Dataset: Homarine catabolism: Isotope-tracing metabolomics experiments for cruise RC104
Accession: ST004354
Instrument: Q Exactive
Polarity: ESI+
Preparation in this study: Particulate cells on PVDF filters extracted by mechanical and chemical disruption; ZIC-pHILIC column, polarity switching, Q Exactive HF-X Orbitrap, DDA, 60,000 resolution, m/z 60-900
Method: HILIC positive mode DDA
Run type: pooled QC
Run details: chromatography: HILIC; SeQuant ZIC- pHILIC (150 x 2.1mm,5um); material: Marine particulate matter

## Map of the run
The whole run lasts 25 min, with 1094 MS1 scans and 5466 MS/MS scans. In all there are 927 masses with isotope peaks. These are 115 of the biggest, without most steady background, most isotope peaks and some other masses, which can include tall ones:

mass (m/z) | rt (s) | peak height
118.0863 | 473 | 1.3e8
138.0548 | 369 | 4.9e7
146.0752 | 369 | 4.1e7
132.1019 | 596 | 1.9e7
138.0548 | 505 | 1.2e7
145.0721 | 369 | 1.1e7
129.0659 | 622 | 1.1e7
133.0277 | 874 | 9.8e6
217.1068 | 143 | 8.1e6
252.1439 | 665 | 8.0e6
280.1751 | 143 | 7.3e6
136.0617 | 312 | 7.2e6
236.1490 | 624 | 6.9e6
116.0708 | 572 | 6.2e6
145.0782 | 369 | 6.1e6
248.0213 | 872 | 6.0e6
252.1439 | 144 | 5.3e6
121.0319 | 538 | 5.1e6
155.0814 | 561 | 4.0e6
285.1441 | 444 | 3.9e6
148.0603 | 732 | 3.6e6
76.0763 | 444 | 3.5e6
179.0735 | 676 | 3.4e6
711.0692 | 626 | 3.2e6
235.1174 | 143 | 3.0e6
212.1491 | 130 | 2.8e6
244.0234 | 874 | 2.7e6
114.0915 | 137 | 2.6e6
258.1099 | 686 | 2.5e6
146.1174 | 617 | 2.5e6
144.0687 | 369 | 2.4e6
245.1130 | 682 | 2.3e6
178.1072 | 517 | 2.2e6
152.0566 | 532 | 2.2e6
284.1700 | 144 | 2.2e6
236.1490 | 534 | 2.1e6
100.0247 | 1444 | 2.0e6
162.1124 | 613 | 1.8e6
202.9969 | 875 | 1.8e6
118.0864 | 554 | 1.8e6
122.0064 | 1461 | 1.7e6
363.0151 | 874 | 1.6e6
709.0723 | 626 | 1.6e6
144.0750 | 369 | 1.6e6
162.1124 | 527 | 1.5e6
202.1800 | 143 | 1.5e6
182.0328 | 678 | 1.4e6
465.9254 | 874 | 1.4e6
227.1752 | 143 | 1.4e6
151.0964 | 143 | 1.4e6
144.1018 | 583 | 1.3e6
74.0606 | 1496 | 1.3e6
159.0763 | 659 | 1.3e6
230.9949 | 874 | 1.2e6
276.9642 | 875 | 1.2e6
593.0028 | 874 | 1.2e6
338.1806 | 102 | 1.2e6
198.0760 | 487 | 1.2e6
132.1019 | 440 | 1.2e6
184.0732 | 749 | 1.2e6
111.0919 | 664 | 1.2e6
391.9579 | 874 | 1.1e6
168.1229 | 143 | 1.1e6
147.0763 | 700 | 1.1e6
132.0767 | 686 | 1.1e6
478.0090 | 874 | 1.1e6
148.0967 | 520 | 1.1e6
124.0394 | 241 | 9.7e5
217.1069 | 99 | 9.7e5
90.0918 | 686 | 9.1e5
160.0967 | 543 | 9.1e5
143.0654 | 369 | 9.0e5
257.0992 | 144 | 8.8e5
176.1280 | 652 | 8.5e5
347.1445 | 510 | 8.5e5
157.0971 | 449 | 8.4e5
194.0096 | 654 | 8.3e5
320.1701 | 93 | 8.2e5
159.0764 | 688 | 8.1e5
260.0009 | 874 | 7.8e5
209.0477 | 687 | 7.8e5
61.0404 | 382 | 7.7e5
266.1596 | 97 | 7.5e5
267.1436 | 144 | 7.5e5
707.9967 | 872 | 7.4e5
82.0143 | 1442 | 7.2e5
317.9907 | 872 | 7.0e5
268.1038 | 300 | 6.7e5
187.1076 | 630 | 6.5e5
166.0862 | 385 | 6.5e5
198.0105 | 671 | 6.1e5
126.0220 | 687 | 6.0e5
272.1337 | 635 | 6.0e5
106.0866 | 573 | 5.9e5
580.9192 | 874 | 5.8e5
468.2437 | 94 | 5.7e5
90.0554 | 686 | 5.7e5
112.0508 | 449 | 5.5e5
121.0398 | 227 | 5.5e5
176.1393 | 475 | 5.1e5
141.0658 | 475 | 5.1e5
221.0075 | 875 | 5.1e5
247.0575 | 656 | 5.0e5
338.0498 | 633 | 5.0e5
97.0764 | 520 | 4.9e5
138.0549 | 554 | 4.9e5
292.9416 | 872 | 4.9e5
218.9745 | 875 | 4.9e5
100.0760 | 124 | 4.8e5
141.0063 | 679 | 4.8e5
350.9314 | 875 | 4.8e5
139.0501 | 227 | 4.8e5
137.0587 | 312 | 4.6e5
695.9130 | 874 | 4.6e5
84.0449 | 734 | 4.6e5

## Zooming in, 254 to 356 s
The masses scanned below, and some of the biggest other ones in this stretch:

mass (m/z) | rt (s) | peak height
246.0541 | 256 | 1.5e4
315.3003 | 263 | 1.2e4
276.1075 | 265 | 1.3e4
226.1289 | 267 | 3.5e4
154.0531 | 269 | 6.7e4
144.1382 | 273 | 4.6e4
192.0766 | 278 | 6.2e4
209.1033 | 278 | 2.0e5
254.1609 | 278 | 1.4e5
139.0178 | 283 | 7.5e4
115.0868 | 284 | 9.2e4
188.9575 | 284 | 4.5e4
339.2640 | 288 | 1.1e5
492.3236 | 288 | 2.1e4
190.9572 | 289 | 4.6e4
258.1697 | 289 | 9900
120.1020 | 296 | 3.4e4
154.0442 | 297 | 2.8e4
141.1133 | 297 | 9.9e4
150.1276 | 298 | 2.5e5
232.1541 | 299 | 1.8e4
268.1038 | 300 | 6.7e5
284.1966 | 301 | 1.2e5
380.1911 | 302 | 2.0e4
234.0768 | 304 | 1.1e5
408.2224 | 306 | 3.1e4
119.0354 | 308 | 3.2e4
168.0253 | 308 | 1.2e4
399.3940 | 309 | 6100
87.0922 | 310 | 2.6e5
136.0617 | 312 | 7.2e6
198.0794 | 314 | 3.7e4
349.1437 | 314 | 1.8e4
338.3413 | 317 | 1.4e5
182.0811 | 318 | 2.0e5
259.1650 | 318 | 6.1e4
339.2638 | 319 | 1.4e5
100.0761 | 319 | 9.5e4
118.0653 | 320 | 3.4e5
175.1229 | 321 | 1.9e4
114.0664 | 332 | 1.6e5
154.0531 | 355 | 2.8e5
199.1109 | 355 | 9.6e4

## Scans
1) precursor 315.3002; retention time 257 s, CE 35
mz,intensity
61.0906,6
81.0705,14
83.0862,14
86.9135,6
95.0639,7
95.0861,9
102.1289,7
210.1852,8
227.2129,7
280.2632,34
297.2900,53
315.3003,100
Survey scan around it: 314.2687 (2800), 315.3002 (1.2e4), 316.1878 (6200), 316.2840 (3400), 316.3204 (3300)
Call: Ion formula C18H39N2O2+; adduct and structure open.
Peaks: 81.0705: C6H9+; 83.0862: C6H11+; 95.0861: C7H11+; 102.1289: C6H16N+; 227.2129: C13H27N2O+ (loss of C5H12O); 297.2900: C18H37N2O+ (loss of H2O); 315.3003: precursor

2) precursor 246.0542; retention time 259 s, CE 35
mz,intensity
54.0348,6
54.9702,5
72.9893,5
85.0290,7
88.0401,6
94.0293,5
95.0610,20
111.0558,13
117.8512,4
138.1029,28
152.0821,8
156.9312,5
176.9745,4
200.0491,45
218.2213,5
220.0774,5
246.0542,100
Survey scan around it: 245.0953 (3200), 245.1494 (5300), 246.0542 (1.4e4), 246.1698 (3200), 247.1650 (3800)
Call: Neutral losses: CH2O2 to 200.0491. Formula candidates: C8H12N3O4S+, score 0.96. Top candidate: [M+H]+ of C8H11N3O4S. Under C8H12N3O4S+: fragment formulas: 200.0491 C7H10N3O2S+, 152.0821 C7H10N3O+, 138.1029 C7H12N3+, 111.0558 C5H7N2O+, 95.0610 C5H7N2+, 94.0293 C5H4NO+, 88.0401 C3H6NO2+, 85.0290 C4H5O2+, 54.0348 C3H4N+. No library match.

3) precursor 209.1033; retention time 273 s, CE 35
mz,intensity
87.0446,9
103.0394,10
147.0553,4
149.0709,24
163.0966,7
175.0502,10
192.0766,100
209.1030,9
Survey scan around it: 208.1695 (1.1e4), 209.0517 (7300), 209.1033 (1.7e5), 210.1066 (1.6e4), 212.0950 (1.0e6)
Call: Ion formula C9H13N4O2+; adduct and structure open.
Peaks: 87.0446: C4H7O2+ (loss of C5H6N4); 147.0553: C8H7N2O+ (loss of CH6N2O); 149.0709: C8H9N2O+ (loss of CH4N2O); 192.0766: C9H10N3O2+ (loss of NH3); 209.1030: precursor

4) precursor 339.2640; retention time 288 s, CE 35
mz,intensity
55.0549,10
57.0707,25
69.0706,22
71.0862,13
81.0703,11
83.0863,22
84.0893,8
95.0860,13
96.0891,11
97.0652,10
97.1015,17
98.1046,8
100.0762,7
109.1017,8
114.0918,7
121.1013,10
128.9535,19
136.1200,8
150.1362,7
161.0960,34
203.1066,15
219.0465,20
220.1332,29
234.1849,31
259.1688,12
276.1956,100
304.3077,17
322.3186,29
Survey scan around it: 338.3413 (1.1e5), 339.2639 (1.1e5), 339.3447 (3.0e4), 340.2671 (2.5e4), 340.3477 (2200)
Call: Small ions: 161.0960 C11H13O+, 121.1013 C9H13+, 114.0918 C6H12NO+, 109.1017 C8H13+, 100.0762 C5H10NO+, 97.1015 C7H13+, 97.0652 C6H9O+, 95.0860 C7H11+, 83.0863 C6H11+, 81.0703 C6H9+, 71.0862 C5H11+. Formula: undetermined. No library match.

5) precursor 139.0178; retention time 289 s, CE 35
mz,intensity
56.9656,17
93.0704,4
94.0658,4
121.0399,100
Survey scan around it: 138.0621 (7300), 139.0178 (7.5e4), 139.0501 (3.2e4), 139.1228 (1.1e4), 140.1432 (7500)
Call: Probably not a sample metabolite as such: calcium adduct ion, CaC4H7N2O+. This scan alone may not settle the call.

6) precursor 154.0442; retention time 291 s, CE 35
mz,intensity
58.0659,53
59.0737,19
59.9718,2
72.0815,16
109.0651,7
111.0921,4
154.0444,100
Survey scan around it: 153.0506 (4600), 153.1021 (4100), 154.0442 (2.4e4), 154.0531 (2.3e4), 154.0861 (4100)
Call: Small ions: 109.0651 C7H9O+. Formula: undetermined. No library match. The spectrum may be mixed.

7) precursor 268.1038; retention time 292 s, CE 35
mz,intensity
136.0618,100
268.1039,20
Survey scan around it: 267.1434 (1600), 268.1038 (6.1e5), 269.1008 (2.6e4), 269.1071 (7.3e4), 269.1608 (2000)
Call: Ion formula C10H14N5O4+; adduct and structure open. This scan alone may not settle the call.
Chance of each structure for C10H13N5O4 [M+H]+: 2-(hydroxymethyl)-5-(2-imino-1H-purin-9-yl)oxolane-3,4-diol, N=c1nc2c(c[nH]1)ncn2C1OC(CO)C(O)C1O (0.11); Adenosine, Nc1ncnc2c1ncn2C1OC(CO)C(O)C1O (0.06); 2-(6-aminopurin-9-yl)-5-methoxyoxolane-3,4-diol, COC1OC(n2cnc3c(N)ncnc32)C(O)C1O (0.06); Nc1nncc2c1ncn2C1OC(CO)C(O)C1O (0.03); none of these (0.74)
Peaks: 136.0618: C5H6N5+ (loss of C5H8O4); 268.1039: precursor

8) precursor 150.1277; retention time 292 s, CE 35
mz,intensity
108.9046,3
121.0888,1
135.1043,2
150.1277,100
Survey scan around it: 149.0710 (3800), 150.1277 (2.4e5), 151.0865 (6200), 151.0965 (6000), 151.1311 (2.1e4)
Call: Ion formula C10H16N+; adduct and structure open.
Peaks: 121.0888: C8H11N+•; 135.1043: C9H13N+•; 150.1277: precursor

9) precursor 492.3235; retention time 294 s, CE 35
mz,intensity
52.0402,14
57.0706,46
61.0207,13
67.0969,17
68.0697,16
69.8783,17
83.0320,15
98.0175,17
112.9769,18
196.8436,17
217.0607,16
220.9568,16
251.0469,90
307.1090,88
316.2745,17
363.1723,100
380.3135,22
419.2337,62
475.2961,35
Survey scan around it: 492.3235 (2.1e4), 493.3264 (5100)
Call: Ion formula probably C28H47NO4P+. This scan alone may not settle the call.

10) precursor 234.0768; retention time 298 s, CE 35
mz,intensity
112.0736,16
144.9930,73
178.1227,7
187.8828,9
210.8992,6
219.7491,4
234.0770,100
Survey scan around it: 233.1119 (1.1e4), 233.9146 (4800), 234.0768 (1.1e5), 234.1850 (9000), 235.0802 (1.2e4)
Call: [M+Na]+ of C7H17NO4S; best candidate, uncertain: C[N+](C)(CCO)CCCS(=O)(=O)[O-]. Class: Organic sulfonic acids and derivatives.
Chance of each structure for C7H17NO4S [M+Na]+: C[N+](C)(CCO)CCCS(=O)(=O)[O-] (0.54); none of these (0.46)
Peaks: 112.0736: C4H11NNaO+ (loss of C3H6O3S); 144.9930: C3H6NaO3S+ (loss of C4H11NO); 234.0770: precursor

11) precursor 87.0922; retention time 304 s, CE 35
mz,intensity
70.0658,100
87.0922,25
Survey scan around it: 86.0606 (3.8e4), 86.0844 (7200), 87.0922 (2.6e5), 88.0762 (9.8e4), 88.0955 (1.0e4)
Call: Likely formula C4H10N2 ([M+H]+, ion C4H11N2+).
Chance of each structure for C4H10N2 [M+H]+: 2-methylprop-1-ene-1,1-diamine, CC(C)=C(N)N (0.11); 1-imino-2-methylpropan-2-amine, CC(C)(N)C=N (0.04); but-3-ene-1,1-diamine, C=CCC(N)N (0.04); 2-(methylideneamino)propan-2-amine, C=NC(C)(C)N (0.04); pyrrolidin-3-amine, NC1CCNC1 (0.03); none of these (0.74)
Peaks: 70.0658: C4H8N+ (loss of NH3); 87.0922: precursor

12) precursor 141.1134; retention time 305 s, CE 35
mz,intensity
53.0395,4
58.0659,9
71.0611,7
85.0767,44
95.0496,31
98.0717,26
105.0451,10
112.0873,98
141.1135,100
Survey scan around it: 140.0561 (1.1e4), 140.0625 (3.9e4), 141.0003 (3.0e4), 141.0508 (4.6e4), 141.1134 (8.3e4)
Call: C6H12N4, seen as [M+H]+. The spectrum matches Methenamine, C1N2CN3CN1CN(C2)C3 (MSI level 2). Compound class: Triazinanes.
Peaks: 58.0659: C3H8N+ (loss of C3H5N3); 71.0611: C3H7N2+ (loss of C3H6N2); 85.0767: C4H9N2+ (loss of C2H4N2); 98.0717: C4H8N3+ (loss of C2H5N); 112.0873: C5H10N3+ (loss of CH3N); 141.1135: precursor

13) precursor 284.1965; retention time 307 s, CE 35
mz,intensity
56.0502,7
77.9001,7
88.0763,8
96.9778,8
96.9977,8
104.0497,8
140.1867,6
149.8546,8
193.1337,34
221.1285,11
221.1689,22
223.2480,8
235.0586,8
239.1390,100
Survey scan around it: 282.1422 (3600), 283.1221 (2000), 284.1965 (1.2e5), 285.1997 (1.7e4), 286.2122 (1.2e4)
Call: Ion formula probably C14H26N3O3+. This scan alone may not settle the call.
Peaks: 56.0502: C3H6N+; 88.0763: C4H10NO+ (loss of C10H16N2O2); 104.0497: C7H6N+; 193.1337: C11H17N2O+ (loss of C3H9NO2); 221.1285: C12H17N2O2+; 239.1390: C12H19N2O3+ (loss of C2H7N)

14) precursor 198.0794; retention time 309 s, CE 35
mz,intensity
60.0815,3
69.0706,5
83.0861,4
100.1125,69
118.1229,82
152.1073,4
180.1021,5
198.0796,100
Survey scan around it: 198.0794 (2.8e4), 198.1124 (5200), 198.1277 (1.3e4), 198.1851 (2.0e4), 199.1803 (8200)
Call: Ion formula probably C6H16NO4S+. Class: Organic sulfuric acids and derivatives. The spectrum may be mixed.
Chance of each structure for C6H16NO4S [M]+: CC(C[N+](C)(C)C)OS(=O)(=O)O (in silico) (0.21); none of these (0.79)
Peaks: 60.0815: C3H10N+ (loss of C3H6O4S); 69.0706: C5H9+; 83.0861: C6H11+; 100.1125: C6H14N+ (loss of H2O4S); 118.1229: C6H16NO+ (loss of SO3); 198.0796: precursor

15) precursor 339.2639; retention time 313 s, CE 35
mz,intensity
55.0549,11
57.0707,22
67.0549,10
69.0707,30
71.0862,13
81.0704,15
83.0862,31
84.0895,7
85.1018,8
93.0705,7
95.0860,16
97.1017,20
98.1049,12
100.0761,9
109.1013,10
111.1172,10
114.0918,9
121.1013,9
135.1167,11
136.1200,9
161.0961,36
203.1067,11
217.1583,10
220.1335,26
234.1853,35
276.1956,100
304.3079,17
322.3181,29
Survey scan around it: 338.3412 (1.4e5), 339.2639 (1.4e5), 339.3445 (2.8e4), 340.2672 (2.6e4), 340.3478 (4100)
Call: Small ions: 161.0961 C11H13O+, 135.1167 C10H15+, 121.1013 C9H13+, 114.0918 C6H12NO+, 111.1172 C8H15+, 109.1013 C8H13+, 100.0761 C5H10NO+, 97.1017 C7H13+, 95.0860 C7H11+, 93.0705 C7H9+, 85.1018 C6H13+, 83.0862 C6H11+, 81.0704 C6H9+, 71.0862 C5H11+, 67.0549 C5H7+, 55.0549 C4H7+. Formula: undetermined. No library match.

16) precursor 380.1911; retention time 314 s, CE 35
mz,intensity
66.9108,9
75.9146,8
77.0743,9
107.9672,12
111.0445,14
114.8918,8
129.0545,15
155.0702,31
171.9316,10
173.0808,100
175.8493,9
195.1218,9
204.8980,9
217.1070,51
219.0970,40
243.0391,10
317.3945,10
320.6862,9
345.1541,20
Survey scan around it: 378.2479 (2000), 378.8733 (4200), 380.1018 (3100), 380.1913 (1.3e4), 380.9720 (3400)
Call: Neutral losses: H2O + NH3 to 345.1541. Small ions: 155.0702 C8H11O3+, 129.0545 C6H9O3+, 111.0445 C6H7O2+. Formula: undetermined. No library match.

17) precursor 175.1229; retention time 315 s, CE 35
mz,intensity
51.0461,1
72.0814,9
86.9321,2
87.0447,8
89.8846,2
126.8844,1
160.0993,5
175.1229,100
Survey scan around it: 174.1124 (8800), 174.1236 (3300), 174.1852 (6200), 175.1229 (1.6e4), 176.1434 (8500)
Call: Ion formula probably C11H15N2+.

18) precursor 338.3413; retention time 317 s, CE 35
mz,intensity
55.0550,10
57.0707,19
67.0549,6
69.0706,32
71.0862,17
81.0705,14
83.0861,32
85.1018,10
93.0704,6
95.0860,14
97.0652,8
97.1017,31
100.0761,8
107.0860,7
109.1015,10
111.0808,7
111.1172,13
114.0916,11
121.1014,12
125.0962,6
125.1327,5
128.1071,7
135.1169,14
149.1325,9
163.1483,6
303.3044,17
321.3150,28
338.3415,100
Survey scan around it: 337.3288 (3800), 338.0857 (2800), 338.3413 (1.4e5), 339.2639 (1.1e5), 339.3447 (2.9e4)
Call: Likely formula C22H43NO ([M+H]+, ion C22H44NO+). Class: Fatty Acyls.
Peaks: 55.0550: C4H7+; 57.0707: C4H9+; 67.0549: C5H7+; 69.0706: C5H9+; 71.0862: C5H11+; 81.0705: C6H9+; 83.0861: C6H11+; 85.1018: C6H13+; 93.0704: C7H9+; 95.0860: C7H11+; 97.0652: C6H9O+; 97.1017: C7H13+; 100.0761: C5H10NO+; 107.0860: C8H11+; 109.1015: C8H13+; 111.0808: C7H11O+; 111.1172: C8H15+; 114.0916: C6H12NO+; 121.1014: C9H13+; 125.0962: C8H13O+; 125.1327: C9H17+; 128.1071: C7H14NO+; 135.1169: C10H15+; 149.1325: C11H17+; 163.1483: C12H19+; 338.3415: precursor

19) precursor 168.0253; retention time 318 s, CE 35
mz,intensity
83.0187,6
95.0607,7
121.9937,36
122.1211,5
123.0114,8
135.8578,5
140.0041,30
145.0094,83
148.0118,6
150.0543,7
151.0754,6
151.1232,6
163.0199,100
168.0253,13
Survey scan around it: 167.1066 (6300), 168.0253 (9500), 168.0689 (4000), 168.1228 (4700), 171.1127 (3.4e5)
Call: Probably not a sample metabolite as such: magnesium adduct ion, MgC4H6N3O3+. The spectrum may be mixed.

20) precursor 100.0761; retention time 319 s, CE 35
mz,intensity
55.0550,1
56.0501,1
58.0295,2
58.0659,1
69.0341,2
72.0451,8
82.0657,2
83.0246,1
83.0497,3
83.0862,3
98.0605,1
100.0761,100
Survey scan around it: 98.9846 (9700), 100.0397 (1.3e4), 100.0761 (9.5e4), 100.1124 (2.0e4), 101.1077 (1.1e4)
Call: Likely formula C5H9NO ([M+H]+, ion C5H10NO+).
Chance of each structure for C5H9NO [M+H]+: Butyl isocyanate, CCCCN=C=O (0.17); 4-ethylazetidin-2-one, CCC1CC(=O)N1 (0.07); none of these (0.76)
Peaks: 55.0550: C4H7+ (loss of CH3NO); 56.0501: C3H6N+ (loss of C2H4O); 58.0295: C2H4NO+ (loss of C3H6); 58.0659: C3H8N+ (loss of C2H2O); 69.0341: C4H5O+ (loss of CH5N); 72.0451: C3H6NO+ (loss of C2H4); 82.0657: C5H8N+ (loss of H2O); 83.0497: C5H7O+ (loss of NH3); 100.0761: precursor

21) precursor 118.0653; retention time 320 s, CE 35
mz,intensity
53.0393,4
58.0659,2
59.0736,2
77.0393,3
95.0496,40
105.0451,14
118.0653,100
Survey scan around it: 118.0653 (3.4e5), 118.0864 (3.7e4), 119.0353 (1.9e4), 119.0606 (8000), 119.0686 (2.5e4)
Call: Ion formula probably C8H8N+.

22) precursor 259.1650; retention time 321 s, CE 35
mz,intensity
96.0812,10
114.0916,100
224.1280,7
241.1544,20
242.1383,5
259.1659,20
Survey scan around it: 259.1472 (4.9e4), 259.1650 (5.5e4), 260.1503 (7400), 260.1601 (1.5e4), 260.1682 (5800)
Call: Likely formula C12H22N2O4 ([M+H]+, ion C12H23N2O4+). Class: Fatty Acyls.
Chance of each structure for C12H22N2O4 [M+H]+: NC(=O)CCCCCNC(=O)CCCCC(=O)O (in silico) (0.15); none of these (0.85)
Peaks: 96.0812: C6H10N+ (loss of C6H13NO4); 114.0916: C6H12NO+ (loss of C6H11NO3); 224.1280: C12H18NO3+ (loss of H2O + NH3); 241.1544: C12H21N2O3+ (loss of H2O); 259.1659: precursor

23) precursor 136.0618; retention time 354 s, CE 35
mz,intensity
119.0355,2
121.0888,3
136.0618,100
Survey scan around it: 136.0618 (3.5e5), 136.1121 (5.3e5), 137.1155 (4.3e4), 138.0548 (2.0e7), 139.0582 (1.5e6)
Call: Ion formula C5H6N5+; adduct and structure open. The spectrum may be mixed.

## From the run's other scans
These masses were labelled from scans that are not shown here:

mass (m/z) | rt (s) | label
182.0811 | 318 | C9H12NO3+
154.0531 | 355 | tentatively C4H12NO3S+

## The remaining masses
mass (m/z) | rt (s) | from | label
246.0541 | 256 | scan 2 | no label
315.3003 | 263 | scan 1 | C18H39N2O2+
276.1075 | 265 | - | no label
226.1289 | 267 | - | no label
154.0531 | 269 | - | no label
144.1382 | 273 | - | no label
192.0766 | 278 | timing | probably an in-source fragment of the molecule that gives 209.1033 (C9H13N4O2+)
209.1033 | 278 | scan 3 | C9H13N4O2+
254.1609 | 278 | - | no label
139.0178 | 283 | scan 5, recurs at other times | probably a calcium adduct ion (perhaps background, or a peak's tail)
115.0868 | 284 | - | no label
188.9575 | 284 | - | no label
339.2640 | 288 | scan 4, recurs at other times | no label (perhaps background, or a peak's tail)
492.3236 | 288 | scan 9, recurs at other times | tentatively C28H47NO4P+ (perhaps background, or a peak's tail)
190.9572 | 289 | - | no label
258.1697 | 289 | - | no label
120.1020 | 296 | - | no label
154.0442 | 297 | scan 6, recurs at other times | no label (perhaps background, or a peak's tail)
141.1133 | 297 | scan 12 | putatively Methenamine, C6H12N4 [M+H]+, usually a lab contaminant
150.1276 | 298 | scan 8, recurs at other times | C10H16N+ (perhaps background, or a peak's tail)
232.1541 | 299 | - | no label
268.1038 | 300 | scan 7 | probably C10H14N5O4+
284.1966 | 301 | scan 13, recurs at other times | tentatively C14H26N3O3+ (perhaps background, or a peak's tail)
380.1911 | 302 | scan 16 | no label
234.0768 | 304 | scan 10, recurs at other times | tentatively C[N+](C)(CCO)CCCS(=O)(=O)[O-], C7H17NO4S [M+Na]+, usually a lab contaminant (perhaps background, or a peak's tail)
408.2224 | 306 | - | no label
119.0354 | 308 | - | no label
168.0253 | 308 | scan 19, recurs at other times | probably a magnesium adduct ion (perhaps background, or a peak's tail)
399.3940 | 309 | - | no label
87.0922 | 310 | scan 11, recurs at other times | probably C4H10N2 [M+H]+ (perhaps background, or a peak's tail)
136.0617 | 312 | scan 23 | probably C5H6N5+ (the spectrum may be mixed)
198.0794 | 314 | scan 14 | tentatively C6H16NO4S+ (the spectrum may be mixed)
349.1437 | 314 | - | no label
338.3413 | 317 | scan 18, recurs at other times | probably C22H43NO [M+H]+ (perhaps background, or a peak's tail)
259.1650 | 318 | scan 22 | probably C12H22N2O4 [M+H]+
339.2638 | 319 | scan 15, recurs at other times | no label (perhaps background, or a peak's tail)
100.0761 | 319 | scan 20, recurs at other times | probably C5H9NO [M+H]+ (perhaps background, or a peak's tail)
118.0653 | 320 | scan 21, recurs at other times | tentatively C8H8N+ (perhaps background, or a peak's tail)
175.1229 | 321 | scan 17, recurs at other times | tentatively C11H15N2+ (perhaps background, or a peak's tail)
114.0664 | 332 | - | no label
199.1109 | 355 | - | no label